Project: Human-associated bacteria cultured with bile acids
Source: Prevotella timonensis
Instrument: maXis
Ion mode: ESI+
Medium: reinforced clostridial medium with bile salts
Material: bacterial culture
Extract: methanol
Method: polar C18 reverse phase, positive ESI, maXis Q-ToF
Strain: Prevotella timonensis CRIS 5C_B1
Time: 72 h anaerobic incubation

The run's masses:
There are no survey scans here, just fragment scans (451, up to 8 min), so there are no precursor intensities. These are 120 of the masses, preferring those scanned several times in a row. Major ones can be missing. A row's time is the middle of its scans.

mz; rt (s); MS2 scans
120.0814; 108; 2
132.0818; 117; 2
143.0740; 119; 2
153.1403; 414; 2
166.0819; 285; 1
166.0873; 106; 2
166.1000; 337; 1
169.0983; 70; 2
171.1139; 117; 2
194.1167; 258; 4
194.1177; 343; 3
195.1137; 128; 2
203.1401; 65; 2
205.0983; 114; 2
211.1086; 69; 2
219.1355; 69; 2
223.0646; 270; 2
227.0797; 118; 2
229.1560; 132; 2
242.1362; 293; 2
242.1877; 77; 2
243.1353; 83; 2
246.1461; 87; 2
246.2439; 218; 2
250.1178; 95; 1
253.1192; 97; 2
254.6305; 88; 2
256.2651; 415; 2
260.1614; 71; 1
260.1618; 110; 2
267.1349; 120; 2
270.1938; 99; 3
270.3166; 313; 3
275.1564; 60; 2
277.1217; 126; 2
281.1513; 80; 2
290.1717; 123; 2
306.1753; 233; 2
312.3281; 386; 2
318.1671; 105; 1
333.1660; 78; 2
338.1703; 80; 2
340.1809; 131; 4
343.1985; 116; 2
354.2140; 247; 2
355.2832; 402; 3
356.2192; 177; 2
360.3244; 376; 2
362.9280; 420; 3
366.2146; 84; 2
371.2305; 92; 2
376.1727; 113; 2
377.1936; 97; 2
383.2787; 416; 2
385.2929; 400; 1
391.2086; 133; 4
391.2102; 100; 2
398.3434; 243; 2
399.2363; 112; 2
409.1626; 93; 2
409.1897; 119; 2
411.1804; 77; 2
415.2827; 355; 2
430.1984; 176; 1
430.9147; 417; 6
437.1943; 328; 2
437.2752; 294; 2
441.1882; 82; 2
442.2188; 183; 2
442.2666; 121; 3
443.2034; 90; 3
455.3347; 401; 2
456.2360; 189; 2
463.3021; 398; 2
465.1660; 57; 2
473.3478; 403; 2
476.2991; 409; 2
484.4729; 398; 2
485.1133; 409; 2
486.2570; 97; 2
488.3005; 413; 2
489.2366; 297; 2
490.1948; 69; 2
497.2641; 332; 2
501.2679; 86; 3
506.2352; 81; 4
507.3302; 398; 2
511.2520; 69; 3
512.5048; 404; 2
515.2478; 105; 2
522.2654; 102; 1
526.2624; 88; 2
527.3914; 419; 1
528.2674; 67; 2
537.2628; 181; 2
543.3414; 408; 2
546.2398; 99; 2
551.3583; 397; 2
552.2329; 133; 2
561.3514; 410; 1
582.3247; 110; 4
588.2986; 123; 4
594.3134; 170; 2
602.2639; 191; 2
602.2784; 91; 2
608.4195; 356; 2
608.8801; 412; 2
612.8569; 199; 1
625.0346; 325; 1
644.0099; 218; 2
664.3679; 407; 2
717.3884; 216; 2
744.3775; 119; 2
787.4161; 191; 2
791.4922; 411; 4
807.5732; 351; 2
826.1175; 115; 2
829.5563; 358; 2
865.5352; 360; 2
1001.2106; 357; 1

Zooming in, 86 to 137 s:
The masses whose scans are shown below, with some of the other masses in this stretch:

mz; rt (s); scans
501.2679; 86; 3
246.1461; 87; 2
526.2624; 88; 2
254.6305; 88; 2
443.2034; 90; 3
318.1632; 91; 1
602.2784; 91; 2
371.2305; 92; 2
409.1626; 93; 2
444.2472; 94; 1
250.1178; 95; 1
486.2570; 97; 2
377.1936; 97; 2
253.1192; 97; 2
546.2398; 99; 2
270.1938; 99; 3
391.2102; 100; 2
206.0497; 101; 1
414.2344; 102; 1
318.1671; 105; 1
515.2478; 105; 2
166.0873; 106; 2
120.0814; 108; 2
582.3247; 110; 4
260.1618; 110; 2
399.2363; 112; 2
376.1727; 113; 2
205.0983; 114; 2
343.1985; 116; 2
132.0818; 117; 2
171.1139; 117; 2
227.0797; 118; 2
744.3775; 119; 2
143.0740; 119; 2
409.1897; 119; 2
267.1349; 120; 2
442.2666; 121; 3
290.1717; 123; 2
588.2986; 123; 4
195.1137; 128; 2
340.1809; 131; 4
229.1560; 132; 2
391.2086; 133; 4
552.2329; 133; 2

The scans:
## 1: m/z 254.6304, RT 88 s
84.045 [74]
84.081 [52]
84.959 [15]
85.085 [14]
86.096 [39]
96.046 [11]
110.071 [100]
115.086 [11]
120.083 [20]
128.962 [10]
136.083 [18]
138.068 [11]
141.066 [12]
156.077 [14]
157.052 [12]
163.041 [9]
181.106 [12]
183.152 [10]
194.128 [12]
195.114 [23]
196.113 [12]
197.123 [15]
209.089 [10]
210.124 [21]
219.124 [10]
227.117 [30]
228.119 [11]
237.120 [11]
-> No confident formula. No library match.

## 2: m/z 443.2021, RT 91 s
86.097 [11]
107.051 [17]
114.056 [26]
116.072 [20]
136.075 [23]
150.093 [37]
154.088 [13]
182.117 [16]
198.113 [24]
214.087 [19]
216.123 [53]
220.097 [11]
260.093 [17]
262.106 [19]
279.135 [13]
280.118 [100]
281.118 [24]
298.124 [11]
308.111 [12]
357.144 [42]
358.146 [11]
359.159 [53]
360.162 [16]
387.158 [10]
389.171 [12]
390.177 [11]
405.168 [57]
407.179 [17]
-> Best ion formula, uncertain: C20H31N2O9+. Confidence 0.72.
Ranked candidates for C20H30N2O9 [M+H]+:
  CC(C)C(NC(=O)C(Cc1ccc(O)cc1)NCC(=O)C(O)C(O)C(O)CO)C(=O)O (in silico) 0.06
  CC(C)C(NC(=O)C(Cc1ccc(O)cc1)NCC1(O)OC(CO)C(O)C1O)C(=O)O (in silico) 0.05
  something else 0.89
Annotated peaks:
  m/z 86.097 C5H12N+
  m/z 114.056 C5H8NO2+
  m/z 136.075 C8H10NO+
  m/z 182.117 C10H16NO2+
  m/z 198.113 C10H16NO3+
  m/z 214.087 C13H12NO2+
  m/z 216.123 C10H18NO4+
  m/z 220.097 C12H14NO3+
  m/z 262.106 C14H16NO4+
  m/z 279.135 C14H19N2O4+
  m/z 280.118 C14H18NO5+
  m/z 281.118 C18H17O3+
  m/z 308.111 C15H18NO6+
  m/z 357.144 C19H21N2O5+
  m/z 359.159 C19H23N2O5+
  m/z 389.171 C20H25N2O6+ (loss of 3 H2O)
  m/z 390.177 C17H28NO9+ (loss of C3H3N)
  m/z 407.179 C20H27N2O7+ (loss of 2 H2O)

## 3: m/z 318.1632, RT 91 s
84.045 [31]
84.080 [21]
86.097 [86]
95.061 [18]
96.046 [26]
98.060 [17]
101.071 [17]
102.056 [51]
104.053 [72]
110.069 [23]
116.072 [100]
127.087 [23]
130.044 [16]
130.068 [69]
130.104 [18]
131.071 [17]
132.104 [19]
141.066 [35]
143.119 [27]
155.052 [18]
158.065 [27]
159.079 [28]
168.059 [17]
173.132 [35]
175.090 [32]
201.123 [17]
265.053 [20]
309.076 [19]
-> Fragments with one fitting formula: 173.132 C13H17+, 127.087 C6H11N2O+, 102.056 C4H8NO2+, 101.071 C4H9N2O+, 95.061 C5H7N2+, 86.097 C5H12N+, 84.080 C5H10N+, 84.045 C4H6NO+. Often a marker: 86.097 (leucine or isoleucine immonium), 84.080 (lysine or pipecolate immonium), 84.045 (glutamate or glutamine fragment); isomers are possible. No confident formula. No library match.

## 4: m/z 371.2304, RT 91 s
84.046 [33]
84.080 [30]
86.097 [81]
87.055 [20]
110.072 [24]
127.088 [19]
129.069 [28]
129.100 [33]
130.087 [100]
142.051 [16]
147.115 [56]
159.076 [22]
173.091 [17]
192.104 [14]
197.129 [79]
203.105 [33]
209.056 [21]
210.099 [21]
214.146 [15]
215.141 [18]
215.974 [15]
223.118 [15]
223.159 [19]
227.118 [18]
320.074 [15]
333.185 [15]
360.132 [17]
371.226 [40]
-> Ion formula C17H31N4O5+; adduct and structure open. A better scan would help confirm this. Confidence 0.94.
Annotated peaks:
  m/z 84.080 C5H10N+
  m/z 86.097 C5H12N+
  m/z 87.055 C3H7N2O+
  m/z 129.069 C10H9+
  m/z 130.087 C6H12NO2+
  m/z 142.051 C6H8NO3+
  m/z 159.076 C6H11N2O3+
  m/z 197.129 C10H17N2O2+
  m/z 203.105 C11H13N3O+•
  m/z 210.099 C10H14N2O3+•
  m/z 214.146 C14H18N2+•
  m/z 223.118 C10H15N4O2+
  m/z 227.118 C14H15N2O+
  m/z 371.226 C17H31N4O5+ (precursor)

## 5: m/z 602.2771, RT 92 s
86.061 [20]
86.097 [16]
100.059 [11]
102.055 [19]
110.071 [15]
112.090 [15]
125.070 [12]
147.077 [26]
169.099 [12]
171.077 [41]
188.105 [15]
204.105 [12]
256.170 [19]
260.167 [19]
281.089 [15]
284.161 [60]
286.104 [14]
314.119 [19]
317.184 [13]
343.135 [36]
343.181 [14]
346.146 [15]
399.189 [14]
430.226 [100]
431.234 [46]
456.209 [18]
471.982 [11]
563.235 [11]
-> Likely formula C24H39N7O11 ([M+H]+, ion C24H40N7O11+). A better scan would help confirm this. Confidence 0.87.
Annotated peaks:
  m/z 86.061 C4H8NO+
  m/z 86.097 C5H12N+
  m/z 102.055 C4H8NO2+
  m/z 110.071 C5H8N3+
  m/z 125.070 C6H9N2O+
  m/z 147.077 C5H11N2O3+
  m/z 256.170 C17H22NO+
  m/z 281.089 C11H13N4O5+
  m/z 399.189 C17H27N4O7+
  m/z 430.226 C13H32N7O9+
  m/z 431.234 C15H35N4O10+
  m/z 456.209 C19H30N5O8+

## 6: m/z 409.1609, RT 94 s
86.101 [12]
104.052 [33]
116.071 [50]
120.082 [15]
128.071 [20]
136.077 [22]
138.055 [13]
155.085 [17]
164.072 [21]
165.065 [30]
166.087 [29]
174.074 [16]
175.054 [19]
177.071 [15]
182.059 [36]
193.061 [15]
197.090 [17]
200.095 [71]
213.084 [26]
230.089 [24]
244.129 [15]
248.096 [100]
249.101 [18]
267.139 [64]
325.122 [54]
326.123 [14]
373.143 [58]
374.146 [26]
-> Fragments with one fitting formula: 166.087 C9H12NO2+, 155.085 C12H11+, 128.071 C6H10NO2+, 116.071 C5H10NO2+. No confident formula. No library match.

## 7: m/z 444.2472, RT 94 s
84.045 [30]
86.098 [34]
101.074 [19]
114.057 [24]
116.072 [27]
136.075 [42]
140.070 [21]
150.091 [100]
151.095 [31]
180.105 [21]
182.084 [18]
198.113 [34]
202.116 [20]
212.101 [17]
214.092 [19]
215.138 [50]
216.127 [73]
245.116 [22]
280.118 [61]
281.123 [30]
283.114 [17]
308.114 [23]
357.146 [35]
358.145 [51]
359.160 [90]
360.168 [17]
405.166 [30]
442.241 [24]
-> Fragments with one fitting formula: 84.045 C4H6NO+. Often a marker: 84.045 (glutamate or glutamine fragment); isomers are possible. No confident formula. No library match.

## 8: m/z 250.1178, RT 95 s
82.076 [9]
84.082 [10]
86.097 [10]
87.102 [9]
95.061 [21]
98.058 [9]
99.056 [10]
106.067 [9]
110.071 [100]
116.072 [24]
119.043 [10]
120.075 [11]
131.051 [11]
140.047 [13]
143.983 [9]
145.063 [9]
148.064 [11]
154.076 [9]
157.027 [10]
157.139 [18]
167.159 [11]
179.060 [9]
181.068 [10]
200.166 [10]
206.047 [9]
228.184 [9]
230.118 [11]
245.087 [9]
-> Likely formula C10H17N3O3 ([M+Na]+, ion C10H17N3NaO3+). Another ion of the same compound would help confirm this. Confidence 0.74.
Annotated peaks:
  m/z 84.082 C5H10N+
  m/z 86.097 C5H12N+
  m/z 95.061 C5H7N2+
  m/z 98.058 C3H9NNaO+
  m/z 110.071 C5H8N3+

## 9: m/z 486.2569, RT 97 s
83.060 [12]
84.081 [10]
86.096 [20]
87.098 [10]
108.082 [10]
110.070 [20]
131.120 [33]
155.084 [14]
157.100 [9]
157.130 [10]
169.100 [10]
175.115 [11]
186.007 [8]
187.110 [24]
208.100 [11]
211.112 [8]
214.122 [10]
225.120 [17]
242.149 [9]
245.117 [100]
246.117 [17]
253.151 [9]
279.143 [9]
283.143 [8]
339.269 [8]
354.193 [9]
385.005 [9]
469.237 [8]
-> Best ion formula, uncertain: C21H36N5O8+. A better scan would help confirm this. Confidence 0.73.
Annotated peaks:
  m/z 83.060 C4H7N2+
  m/z 84.081 C5H10N+
  m/z 86.096 C5H12N+
  m/z 108.082 C7H10N+
  m/z 187.110 C11H13N3+•
  m/z 208.100 C14H12N2+•
  m/z 211.112 C15H15O+
  m/z 214.122 C14H16NO+
  m/z 242.149 C11H20N3O3+
  m/z 245.117 C15H17O3+
  m/z 253.151 C8H21N4O5+
  m/z 279.143 C12H23O7+

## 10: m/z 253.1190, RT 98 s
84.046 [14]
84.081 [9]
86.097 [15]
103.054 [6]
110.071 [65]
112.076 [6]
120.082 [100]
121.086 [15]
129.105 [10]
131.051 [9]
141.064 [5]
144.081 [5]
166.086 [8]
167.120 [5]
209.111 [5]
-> Likely formula C12H16N2O4 ([M+H]+, ion C12H17N2O4+). Confidence 0.79. Class: Carboxylic acids and derivatives.
Annotated peaks:
  m/z 84.081 C5H10N+
  m/z 86.097 C5H12N+
  m/z 103.054 C8H7+
  m/z 120.082 C8H10N+
  m/z 144.081 C10H10N+
  m/z 166.086 C9H12NO2+ (loss of C3H5NO2)

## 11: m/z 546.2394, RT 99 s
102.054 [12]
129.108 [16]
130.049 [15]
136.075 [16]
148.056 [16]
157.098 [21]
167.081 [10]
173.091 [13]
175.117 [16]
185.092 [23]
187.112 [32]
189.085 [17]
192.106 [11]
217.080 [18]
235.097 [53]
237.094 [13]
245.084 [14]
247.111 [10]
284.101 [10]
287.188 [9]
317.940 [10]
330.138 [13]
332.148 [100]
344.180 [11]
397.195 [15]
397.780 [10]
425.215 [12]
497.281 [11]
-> Best ion formula, uncertain: C22H36N5O11+. A better scan would help confirm this. Confidence 0.78.
Annotated peaks:
  m/z 130.049 C5H8NO3+
  m/z 136.075 C8H10NO+
  m/z 167.081 C8H11N2O2+
  m/z 173.091 C7H13N2O3+
  m/z 185.092 C8H13N2O3+
  m/z 187.112 C13H15O+
  m/z 217.080 C6H11N5O4+•
  m/z 247.111 C18H15O+
  m/z 332.148 C18H22NO5+

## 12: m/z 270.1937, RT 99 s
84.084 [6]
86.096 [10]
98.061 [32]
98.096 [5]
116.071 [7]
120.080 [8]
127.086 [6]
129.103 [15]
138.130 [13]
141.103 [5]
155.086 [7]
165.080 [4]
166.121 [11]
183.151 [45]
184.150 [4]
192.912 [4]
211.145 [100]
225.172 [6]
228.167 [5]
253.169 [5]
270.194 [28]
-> Best ion formula, uncertain: C12H24N5O2+. A better scan would help confirm this.

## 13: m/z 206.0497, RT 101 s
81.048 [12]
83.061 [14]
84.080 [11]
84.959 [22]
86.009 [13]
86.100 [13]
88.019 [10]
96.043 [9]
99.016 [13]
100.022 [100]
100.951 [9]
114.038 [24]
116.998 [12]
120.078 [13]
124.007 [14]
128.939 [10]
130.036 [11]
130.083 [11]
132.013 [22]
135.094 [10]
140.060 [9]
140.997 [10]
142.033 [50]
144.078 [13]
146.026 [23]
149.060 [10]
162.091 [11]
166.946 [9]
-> Precursor loses CH2O2 + H2O to 142.033. Fragments with one fitting formula: 84.080 C5H10N+. No confident formula. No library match.

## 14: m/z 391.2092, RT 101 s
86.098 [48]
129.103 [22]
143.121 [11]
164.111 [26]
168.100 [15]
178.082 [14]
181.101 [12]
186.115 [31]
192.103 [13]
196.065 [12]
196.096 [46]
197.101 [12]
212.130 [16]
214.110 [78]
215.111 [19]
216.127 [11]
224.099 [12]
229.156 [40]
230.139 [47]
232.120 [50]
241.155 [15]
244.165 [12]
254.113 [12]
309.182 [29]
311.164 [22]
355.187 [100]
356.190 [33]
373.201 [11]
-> Likely formula C17H30N2O8 ([M+H]+, ion C17H31N2O8+). A better scan would help confirm this. Confidence 0.76.
Annotated peaks:
  m/z 181.101 C14H13+
  m/z 186.115 C12H14N2+•
  m/z 196.096 C10H14NO3+
  m/z 212.130 C14H16N2+•
  m/z 214.110 C13H14N2O+•
  m/z 230.139 C11H20NO4+
  m/z 241.155 C12H21N2O3+
  m/z 309.182 C16H25N2O4+
  m/z 355.187 C17H27N2O6+ (loss of 2 H2O)

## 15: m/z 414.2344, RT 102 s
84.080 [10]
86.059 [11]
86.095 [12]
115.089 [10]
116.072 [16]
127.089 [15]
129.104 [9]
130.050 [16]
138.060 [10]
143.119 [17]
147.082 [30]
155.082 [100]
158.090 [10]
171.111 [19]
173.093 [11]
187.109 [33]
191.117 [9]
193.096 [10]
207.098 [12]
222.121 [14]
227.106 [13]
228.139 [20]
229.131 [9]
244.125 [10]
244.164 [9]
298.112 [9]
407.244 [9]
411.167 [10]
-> Best ion formula, uncertain: C18H32N5O6+. Confidence 0.61.
Annotated peaks:
  m/z 84.080 C5H10N+
  m/z 86.059 C4H8NO+
  m/z 130.050 C5H8NO3+
  m/z 155.082 C7H11N2O2+
  m/z 191.117 C11H15N2O+
  m/z 193.096 C10H13N2O2+
  m/z 207.098 C7H15N2O5+
  m/z 227.106 C15H15O2+
  m/z 228.139 C15H18NO+
  m/z 244.125 C5H18N5O6+

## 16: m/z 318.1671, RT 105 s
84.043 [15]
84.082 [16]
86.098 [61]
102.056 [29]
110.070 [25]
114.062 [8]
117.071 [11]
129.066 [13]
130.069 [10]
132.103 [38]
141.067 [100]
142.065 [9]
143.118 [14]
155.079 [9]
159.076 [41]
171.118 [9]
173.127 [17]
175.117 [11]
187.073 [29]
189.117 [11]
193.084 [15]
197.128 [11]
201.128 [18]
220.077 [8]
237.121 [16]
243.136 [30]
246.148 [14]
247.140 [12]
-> Ion formula C13H24N3O6+; adduct and structure open. A better scan would help confirm this.

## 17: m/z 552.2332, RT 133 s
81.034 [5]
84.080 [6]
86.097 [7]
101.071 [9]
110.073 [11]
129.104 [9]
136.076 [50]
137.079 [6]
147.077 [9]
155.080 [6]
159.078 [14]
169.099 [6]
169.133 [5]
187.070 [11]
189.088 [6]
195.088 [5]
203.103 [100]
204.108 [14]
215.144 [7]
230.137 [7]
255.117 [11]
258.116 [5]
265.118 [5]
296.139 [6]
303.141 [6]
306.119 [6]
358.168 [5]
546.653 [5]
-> Likely formula C24H33N5O10 ([M+H]+, ion C24H34N5O10+). Confidence 0.91.
Ranked candidates for C24H33N5O10 [M+H]+:
  CC(NC(=O)C(N)CC(=O)O)C(=O)NC(Cc1ccc(O)cc1)C(=O)N1CCCC1C(=O)NC(CO)C(=O)O 0.07
  NCC(=O)NC(CCC(=O)O)C(=O)NC(Cc1ccc(O)cc1)C(=O)N1CCCC1C(=O)NC(CO)C(=O)O (in silico) 0.03
  something else 0.90
Annotated peaks:
  m/z 81.034 C5H5O+
  m/z 84.080 C5H10N+
  m/z 86.097 C5H12N+
  m/z 101.071 C4H9N2O+
  m/z 136.076 C8H10NO+
  m/z 147.077 C5H11N2O3+
  m/z 159.078 C9H9N3+•
  m/z 169.133 C9H17N2O+
  m/z 195.088 C8H11N4O2+
  m/z 203.103 C8H15N2O4+
  m/z 215.144 C15H19O+
  m/z 255.117 C20H15+
  m/z 265.118 C13H17N2O4+
  m/z 296.139 C17H18N3O2+
  m/z 303.141 C9H23N2O9+

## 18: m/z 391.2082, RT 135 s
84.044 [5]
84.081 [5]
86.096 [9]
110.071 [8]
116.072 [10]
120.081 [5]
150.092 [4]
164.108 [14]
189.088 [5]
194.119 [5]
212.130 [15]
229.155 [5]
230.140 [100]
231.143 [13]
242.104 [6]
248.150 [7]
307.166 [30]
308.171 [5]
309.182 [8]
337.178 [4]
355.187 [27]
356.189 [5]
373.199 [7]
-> Likely formula C17H30N2O8 ([M+H]+, ion C17H31N2O8+). Confidence 0.92.
Ranked candidates for C17H30N2O8 [M+H]+:
  CC(C)CC(NCC(=O)C(O)C(O)C(O)CO)C(=O)N1CCCC1C(=O)O (in silico) 0.17
  CCC(C)C(NCC(=O)C(O)C(O)C(O)CO)C(=O)N1CCCC1C(=O)O (in silico) 0.03
  something else 0.80
Annotated peaks:
  m/z 84.044 C4H6NO+
  m/z 84.081 C5H10N+
  m/z 86.096 C5H12N+
  m/z 120.081 C8H10N+
  m/z 150.092 C9H12NO+
  m/z 212.130 C14H16N2+•
  m/z 229.155 C11H21N2O3+
  m/z 230.140 C14H18N2O+•
  m/z 242.104 C11H16NO5+
  m/z 248.150 C11H22NO5+
  m/z 307.166 C16H23N2O4+
  m/z 309.182 C16H25N2O4+
  m/z 337.178 C17H25N2O5+ (loss of 3 H2O)
  m/z 355.187 C17H27N2O6+ (loss of 2 H2O)
  m/z 373.199 C17H29N2O7+ (loss of H2O)

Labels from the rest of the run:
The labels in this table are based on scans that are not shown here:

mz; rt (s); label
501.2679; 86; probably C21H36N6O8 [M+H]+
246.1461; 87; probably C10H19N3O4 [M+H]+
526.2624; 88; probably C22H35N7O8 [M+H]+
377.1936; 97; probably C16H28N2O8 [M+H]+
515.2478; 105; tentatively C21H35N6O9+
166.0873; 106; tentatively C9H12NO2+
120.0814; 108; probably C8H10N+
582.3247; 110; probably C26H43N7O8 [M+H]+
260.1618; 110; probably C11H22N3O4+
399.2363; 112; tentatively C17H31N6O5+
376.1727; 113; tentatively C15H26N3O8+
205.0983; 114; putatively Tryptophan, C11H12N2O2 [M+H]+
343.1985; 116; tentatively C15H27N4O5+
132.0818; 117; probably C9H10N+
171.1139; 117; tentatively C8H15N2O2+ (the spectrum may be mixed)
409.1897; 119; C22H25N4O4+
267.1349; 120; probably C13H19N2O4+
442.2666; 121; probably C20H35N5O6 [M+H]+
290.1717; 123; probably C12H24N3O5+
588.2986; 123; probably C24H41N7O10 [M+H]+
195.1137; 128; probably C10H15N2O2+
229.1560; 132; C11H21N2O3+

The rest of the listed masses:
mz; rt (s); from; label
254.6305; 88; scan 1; not assigned
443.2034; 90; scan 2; tentatively C20H31N2O9+
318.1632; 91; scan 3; not assigned
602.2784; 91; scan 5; probably C24H39N7O11 [M+H]+
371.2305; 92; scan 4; probably C17H31N4O5+
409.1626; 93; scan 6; not assigned
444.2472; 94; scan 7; not assigned
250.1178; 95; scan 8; probably C10H17N3O3 [M+Na]+
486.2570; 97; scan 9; tentatively C21H36N5O8+
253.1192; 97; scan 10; probably C12H16N2O4 [M+H]+
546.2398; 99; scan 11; tentatively C22H36N5O11+
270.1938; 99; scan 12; tentatively C12H24N5O2+
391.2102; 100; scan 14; probably C17H30N2O8 [M+H]+
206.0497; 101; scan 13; not assigned
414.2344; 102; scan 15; tentatively C18H32N5O6+
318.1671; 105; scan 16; probably C13H24N3O6+
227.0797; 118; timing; probably [M+Na]+ of the molecule that gives 205.0983 (putatively Tryptophan)
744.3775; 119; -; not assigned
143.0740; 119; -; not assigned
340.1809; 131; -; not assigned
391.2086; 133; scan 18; probably C17H30N2O8 [M+H]+
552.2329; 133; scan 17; probably C24H33N5O10 [M+H]+

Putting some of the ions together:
- At 114 s, 2 masses probably come from one molecule, putatively Tryptophan (C11H12N2O2): 205.0983 [M+H]+ and 227.0797 [M+Na]+.